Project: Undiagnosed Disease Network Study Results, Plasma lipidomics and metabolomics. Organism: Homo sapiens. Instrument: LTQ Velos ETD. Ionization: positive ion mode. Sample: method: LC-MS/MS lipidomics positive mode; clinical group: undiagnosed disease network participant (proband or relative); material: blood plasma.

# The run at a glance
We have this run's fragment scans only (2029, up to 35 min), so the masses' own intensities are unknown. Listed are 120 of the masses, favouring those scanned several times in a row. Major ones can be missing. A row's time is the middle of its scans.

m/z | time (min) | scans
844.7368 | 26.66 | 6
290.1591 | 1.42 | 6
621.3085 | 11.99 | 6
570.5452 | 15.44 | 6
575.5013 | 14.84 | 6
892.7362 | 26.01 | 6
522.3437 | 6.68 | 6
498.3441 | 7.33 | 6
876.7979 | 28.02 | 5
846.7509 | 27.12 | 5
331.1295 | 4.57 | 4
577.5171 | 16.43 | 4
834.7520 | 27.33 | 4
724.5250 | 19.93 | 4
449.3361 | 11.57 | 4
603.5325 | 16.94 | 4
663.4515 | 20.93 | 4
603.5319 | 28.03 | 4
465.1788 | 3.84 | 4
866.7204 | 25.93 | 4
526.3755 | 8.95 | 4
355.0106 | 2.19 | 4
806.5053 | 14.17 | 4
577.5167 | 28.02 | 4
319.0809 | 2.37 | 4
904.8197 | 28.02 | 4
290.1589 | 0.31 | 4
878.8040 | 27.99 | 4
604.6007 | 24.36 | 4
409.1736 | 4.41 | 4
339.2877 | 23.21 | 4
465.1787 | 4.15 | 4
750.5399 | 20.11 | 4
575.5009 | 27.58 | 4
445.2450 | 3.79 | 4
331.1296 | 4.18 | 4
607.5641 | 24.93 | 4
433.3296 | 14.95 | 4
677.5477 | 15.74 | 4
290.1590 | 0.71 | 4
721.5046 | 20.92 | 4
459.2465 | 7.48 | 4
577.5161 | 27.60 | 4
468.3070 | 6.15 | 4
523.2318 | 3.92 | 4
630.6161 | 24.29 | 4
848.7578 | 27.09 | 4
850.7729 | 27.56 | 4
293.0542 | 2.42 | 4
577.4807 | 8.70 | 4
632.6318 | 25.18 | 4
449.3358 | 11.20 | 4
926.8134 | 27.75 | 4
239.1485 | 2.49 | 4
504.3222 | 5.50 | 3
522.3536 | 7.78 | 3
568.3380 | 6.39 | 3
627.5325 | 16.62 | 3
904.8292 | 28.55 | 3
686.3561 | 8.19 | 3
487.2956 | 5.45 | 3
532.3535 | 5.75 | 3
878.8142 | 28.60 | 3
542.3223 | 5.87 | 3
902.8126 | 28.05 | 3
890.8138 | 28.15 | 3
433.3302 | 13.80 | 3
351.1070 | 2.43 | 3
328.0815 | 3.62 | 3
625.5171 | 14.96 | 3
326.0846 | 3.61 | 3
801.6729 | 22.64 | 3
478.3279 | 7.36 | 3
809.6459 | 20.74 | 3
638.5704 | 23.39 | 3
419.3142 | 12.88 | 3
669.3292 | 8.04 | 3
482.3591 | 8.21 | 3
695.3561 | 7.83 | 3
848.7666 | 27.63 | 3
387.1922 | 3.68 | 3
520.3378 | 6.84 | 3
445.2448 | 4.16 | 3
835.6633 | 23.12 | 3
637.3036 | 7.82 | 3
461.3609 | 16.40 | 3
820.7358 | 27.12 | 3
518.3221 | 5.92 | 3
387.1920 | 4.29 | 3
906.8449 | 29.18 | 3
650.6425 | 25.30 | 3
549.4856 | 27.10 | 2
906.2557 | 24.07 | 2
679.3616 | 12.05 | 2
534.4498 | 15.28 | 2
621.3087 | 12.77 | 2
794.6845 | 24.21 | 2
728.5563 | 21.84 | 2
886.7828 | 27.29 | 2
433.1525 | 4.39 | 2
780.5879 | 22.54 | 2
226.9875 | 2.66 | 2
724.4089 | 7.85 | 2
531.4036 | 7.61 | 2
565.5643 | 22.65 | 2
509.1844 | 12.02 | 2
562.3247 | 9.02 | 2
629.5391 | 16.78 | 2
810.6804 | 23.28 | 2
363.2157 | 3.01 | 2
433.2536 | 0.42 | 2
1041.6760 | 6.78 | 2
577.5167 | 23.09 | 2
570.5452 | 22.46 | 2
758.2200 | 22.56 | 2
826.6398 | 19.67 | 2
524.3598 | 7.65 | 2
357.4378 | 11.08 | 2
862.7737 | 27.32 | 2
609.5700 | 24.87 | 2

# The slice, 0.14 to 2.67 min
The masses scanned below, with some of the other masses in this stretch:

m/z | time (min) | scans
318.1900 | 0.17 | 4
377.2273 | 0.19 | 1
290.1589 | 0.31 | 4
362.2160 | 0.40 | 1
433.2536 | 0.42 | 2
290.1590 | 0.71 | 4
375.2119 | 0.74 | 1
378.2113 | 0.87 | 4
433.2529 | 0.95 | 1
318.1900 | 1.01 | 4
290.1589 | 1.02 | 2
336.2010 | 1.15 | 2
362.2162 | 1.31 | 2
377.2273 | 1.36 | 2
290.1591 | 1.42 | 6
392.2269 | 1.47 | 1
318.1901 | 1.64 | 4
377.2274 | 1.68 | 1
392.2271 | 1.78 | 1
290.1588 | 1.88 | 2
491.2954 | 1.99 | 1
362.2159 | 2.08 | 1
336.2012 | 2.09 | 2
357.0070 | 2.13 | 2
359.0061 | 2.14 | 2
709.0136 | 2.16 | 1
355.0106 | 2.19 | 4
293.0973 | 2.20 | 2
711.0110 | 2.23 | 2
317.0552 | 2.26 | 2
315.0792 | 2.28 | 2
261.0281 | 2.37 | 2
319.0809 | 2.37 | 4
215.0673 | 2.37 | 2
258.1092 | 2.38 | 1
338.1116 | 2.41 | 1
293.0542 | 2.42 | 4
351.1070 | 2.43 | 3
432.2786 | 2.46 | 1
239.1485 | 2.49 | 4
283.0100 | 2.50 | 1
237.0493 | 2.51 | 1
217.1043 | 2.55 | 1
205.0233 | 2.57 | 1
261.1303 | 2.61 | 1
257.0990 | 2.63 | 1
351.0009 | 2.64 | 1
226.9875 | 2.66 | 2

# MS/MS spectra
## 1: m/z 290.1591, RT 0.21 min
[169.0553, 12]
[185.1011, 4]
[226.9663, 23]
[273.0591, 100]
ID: Ion formula C13H24NO6+; adduct and structure open. This scan alone may not settle the call. Some main peaks are unassigned, so the spectrum may be mixed.

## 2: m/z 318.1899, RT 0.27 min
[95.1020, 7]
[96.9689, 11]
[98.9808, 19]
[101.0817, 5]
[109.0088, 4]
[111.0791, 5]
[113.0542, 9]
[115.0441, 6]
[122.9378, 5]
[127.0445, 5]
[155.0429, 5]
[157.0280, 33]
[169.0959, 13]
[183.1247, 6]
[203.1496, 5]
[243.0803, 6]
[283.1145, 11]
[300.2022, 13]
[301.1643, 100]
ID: Tentative composition C15H28NO6+.
Peak assignments: 301.1643 C15H25O6+ (NH3 lost)

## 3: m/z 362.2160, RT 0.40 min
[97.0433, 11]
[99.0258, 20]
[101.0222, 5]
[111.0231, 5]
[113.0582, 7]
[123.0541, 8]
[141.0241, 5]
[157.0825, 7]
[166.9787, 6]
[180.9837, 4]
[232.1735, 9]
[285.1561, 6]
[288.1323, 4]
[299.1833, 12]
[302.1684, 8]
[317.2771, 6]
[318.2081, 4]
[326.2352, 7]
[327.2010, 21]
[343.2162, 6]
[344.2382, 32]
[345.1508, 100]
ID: Ion formula C17H32NO7+; adduct and structure open. This scan alone may not settle the call. Some main peaks are unassigned, so the spectrum may be mixed.

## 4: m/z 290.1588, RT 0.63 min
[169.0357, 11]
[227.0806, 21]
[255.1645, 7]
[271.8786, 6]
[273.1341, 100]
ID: Ion formula C13H24NO6+; adduct and structure open. This scan alone may not settle the call.

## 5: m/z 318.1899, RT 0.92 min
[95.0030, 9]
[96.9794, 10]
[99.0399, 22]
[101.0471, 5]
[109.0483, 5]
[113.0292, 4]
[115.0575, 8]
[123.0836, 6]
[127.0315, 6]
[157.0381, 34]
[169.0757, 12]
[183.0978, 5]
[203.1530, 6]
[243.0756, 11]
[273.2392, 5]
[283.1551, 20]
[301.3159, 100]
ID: Ion formula C15H28NO6+; adduct and structure open. This scan alone may not settle the call. Some main peaks are unassigned, so the spectrum may be mixed.

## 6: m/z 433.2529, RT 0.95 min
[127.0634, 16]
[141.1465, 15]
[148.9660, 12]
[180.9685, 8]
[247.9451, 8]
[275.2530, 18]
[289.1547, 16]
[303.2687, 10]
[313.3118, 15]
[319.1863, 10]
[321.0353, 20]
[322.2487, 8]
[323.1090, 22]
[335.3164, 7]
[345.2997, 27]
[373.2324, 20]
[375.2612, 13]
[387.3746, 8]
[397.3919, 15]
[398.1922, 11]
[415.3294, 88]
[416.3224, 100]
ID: Mass differences fit C2H4O2 to 373.2324. No formula scored well. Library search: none.

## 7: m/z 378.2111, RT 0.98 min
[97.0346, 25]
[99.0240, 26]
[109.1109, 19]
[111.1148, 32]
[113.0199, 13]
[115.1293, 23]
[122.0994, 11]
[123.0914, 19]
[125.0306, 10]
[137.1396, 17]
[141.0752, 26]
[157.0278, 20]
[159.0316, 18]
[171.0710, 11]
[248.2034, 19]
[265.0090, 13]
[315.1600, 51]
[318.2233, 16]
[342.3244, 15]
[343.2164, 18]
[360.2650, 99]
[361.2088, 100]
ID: Fragments with one fitting formula: 123.0914 C7H11N2+. No formula scored well. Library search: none.

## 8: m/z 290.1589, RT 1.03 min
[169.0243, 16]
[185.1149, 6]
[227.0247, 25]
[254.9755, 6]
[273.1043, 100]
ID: Ion formula C13H24NO6+; adduct and structure open. This scan alone may not settle the call. Some main peaks are unassigned, so the spectrum may be mixed.

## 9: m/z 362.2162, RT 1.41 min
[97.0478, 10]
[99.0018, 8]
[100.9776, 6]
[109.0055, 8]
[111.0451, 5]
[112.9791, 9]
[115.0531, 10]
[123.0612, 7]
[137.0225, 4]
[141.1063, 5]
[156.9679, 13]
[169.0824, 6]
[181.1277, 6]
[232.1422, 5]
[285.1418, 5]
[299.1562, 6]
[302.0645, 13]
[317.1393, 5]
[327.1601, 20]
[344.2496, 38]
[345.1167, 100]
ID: Ion formula C17H32NO7+; adduct and structure open. This scan alone may not settle the call. Some main peaks are unassigned, so the spectrum may be mixed.

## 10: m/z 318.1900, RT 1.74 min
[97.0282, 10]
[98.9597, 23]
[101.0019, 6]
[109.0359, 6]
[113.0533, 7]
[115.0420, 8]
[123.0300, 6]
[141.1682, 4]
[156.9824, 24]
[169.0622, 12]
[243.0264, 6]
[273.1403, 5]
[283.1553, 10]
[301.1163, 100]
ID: Ion formula C15H28NO6+; adduct and structure open. This scan alone may not settle the call. Some main peaks are unassigned, so the spectrum may be mixed.

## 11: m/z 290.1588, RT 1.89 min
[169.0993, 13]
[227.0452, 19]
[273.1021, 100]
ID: Ion formula C13H24NO6+; adduct and structure open. This scan alone may not settle the call. Some main peaks are unassigned, so the spectrum may be mixed.

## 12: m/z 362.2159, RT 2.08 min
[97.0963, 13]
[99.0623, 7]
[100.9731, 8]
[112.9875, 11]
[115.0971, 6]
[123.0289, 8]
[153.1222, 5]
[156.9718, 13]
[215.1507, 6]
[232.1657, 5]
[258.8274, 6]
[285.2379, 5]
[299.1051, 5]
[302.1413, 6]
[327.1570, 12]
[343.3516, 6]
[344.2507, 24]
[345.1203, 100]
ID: Ion formula C17H32NO7+; adduct and structure open. This scan alone may not settle the call. Some main peaks are unassigned, so the spectrum may be mixed.

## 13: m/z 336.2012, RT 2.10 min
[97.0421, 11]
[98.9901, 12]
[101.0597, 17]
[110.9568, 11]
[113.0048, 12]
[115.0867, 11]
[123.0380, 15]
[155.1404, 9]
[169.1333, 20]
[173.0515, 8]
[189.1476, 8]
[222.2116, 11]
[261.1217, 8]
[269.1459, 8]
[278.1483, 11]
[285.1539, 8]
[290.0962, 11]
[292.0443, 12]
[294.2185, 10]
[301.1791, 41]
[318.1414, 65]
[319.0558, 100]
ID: Fragments with one fitting formula: 169.1333 C9H17N2O+, 115.0867 C5H11N2O+, 101.0597 C5H9O2+. No formula scored well. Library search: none.

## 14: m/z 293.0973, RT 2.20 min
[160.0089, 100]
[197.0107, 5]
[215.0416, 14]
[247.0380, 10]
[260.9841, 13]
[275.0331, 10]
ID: [M+H]+ of C10H16N2O8, probably EDTA, O=C(O)CN(CCN(CC(=O)O)CC(=O)O)CC(=O)O. Likely class: Carboxylic acids and derivatives. This scan alone may not settle the call.
Peak assignments: 215.0416 C8H9NO6+•
Possible structures for C10H16N2O8 [M+H]+ (probability): EDTA, O=C(O)CN(CCN(CC(=O)O)CC(=O)O)CC(=O)O 88%; none of these 12%

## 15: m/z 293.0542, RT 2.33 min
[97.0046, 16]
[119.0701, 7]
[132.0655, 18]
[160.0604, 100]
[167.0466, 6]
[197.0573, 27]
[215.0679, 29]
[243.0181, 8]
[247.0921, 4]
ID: Reads as inorganic or metal-containing ion. This scan alone may not settle the call.

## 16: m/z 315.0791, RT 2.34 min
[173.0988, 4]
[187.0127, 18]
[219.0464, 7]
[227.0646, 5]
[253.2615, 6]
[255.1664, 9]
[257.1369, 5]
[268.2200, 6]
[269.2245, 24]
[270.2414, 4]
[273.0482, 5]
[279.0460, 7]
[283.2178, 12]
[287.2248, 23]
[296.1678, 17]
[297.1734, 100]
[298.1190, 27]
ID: Elutes with scan 14, and together they fit one molecule, C10H16N2O8, as [M+H]+ there and [M+Na]+ here. That would make the ion C10H16N2NaO8+.

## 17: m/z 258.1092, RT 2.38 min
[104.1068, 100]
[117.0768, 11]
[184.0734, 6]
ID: Formula candidates: C8H21NO6P+ 0.70; C10H21KNO4+ 0.13. If C8H21NO6P+: assigned product ions: 184.0734 C5H15NO4P+, 104.1068 C5H14NO+. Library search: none.

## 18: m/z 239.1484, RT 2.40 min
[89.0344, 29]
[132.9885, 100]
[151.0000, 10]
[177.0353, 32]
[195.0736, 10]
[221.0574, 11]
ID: Ion formula C10H23O6+; adduct and structure open. This scan alone may not settle the call. Some main peaks are unassigned, so the spectrum may be mixed.

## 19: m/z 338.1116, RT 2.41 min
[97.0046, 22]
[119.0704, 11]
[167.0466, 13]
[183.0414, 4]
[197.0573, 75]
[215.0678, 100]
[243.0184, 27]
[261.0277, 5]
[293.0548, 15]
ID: Mass differences fit C2H7N to 293.0548. Fragments with one fitting formula: 119.0704 C5H11O3+. Formula candidates: C14H22NNaO5P+ 0.33. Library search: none.

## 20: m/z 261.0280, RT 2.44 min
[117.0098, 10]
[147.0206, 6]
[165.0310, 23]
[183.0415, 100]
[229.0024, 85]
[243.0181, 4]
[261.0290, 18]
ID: Reads as metal adduct ion.

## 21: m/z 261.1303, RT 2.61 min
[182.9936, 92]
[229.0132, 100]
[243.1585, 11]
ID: Ion formula C10H22NaO6+; adduct and structure open. Another ion of the same compound would help confirm this. Some main peaks are unassigned, so the spectrum may be mixed.

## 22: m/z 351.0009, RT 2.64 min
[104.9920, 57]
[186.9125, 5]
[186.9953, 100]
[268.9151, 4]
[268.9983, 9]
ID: Likely salt cluster ion: C8H12O8Na5+.

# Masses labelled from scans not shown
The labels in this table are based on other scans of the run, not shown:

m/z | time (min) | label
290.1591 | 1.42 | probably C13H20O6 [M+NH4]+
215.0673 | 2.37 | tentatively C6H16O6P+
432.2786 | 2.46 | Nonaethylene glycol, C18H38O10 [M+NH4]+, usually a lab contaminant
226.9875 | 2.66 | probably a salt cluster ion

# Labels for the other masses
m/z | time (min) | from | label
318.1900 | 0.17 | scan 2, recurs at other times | tentatively C15H28NO6+ (perhaps background, or a peak's tail)
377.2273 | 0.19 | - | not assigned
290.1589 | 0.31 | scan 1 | probably C13H24NO6+ (the spectrum may be mixed)
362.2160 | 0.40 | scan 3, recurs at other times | probably C17H32NO7+ (the spectrum may be mixed) (perhaps background, or a peak's tail)
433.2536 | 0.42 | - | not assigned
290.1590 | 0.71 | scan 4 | probably C13H24NO6+
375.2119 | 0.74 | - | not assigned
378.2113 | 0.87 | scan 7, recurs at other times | not assigned (perhaps background, or a peak's tail)
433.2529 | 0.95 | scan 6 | not assigned
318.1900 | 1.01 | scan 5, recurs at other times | probably C15H28NO6+ (the spectrum may be mixed) (perhaps background, or a peak's tail)
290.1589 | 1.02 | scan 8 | probably C13H24NO6+ (the spectrum may be mixed)
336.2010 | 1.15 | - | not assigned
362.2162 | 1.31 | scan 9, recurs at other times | probably C17H32NO7+ (the spectrum may be mixed) (perhaps background, or a peak's tail)
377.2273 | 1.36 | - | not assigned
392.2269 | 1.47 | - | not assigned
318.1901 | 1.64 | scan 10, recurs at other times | probably C15H28NO6+ (the spectrum may be mixed) (perhaps background, or a peak's tail)
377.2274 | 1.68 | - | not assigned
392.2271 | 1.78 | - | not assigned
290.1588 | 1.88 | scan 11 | probably C13H24NO6+ (the spectrum may be mixed)
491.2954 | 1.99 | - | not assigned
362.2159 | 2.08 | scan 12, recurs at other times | probably C17H32NO7+ (the spectrum may be mixed) (perhaps background, or a peak's tail)
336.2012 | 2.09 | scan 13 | not assigned
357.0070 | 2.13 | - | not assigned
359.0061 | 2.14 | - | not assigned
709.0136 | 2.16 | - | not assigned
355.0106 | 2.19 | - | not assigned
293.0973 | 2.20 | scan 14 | likely EDTA, C10H16N2O8 [M+H]+, usually a lab contaminant
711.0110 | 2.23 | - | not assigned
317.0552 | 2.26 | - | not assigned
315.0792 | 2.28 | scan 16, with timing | probably [M+Na]+ of the molecule that gives 293.0973 (likely EDTA), usually a lab contaminant
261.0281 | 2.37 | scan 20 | probably a metal adduct ion
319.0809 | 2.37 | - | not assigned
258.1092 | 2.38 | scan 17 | not assigned
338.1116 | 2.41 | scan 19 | not assigned
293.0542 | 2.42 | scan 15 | probably an inorganic or metal-containing ion
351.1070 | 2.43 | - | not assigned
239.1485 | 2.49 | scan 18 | probably C10H23O6+ (the spectrum may be mixed)
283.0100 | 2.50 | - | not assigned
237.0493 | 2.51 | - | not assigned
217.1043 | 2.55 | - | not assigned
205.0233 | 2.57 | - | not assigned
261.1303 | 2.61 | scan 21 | probably C10H22NaO6+ (the spectrum may be mixed)
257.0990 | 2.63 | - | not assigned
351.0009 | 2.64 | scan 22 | probably a salt cluster ion

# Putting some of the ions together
- At 2.20 min, 2 masses probably come from one molecule, likely EDTA (C10H16N2O8), usually a lab contaminant: 293.0973 [M+H]+ and 315.0792 [M+Na]+.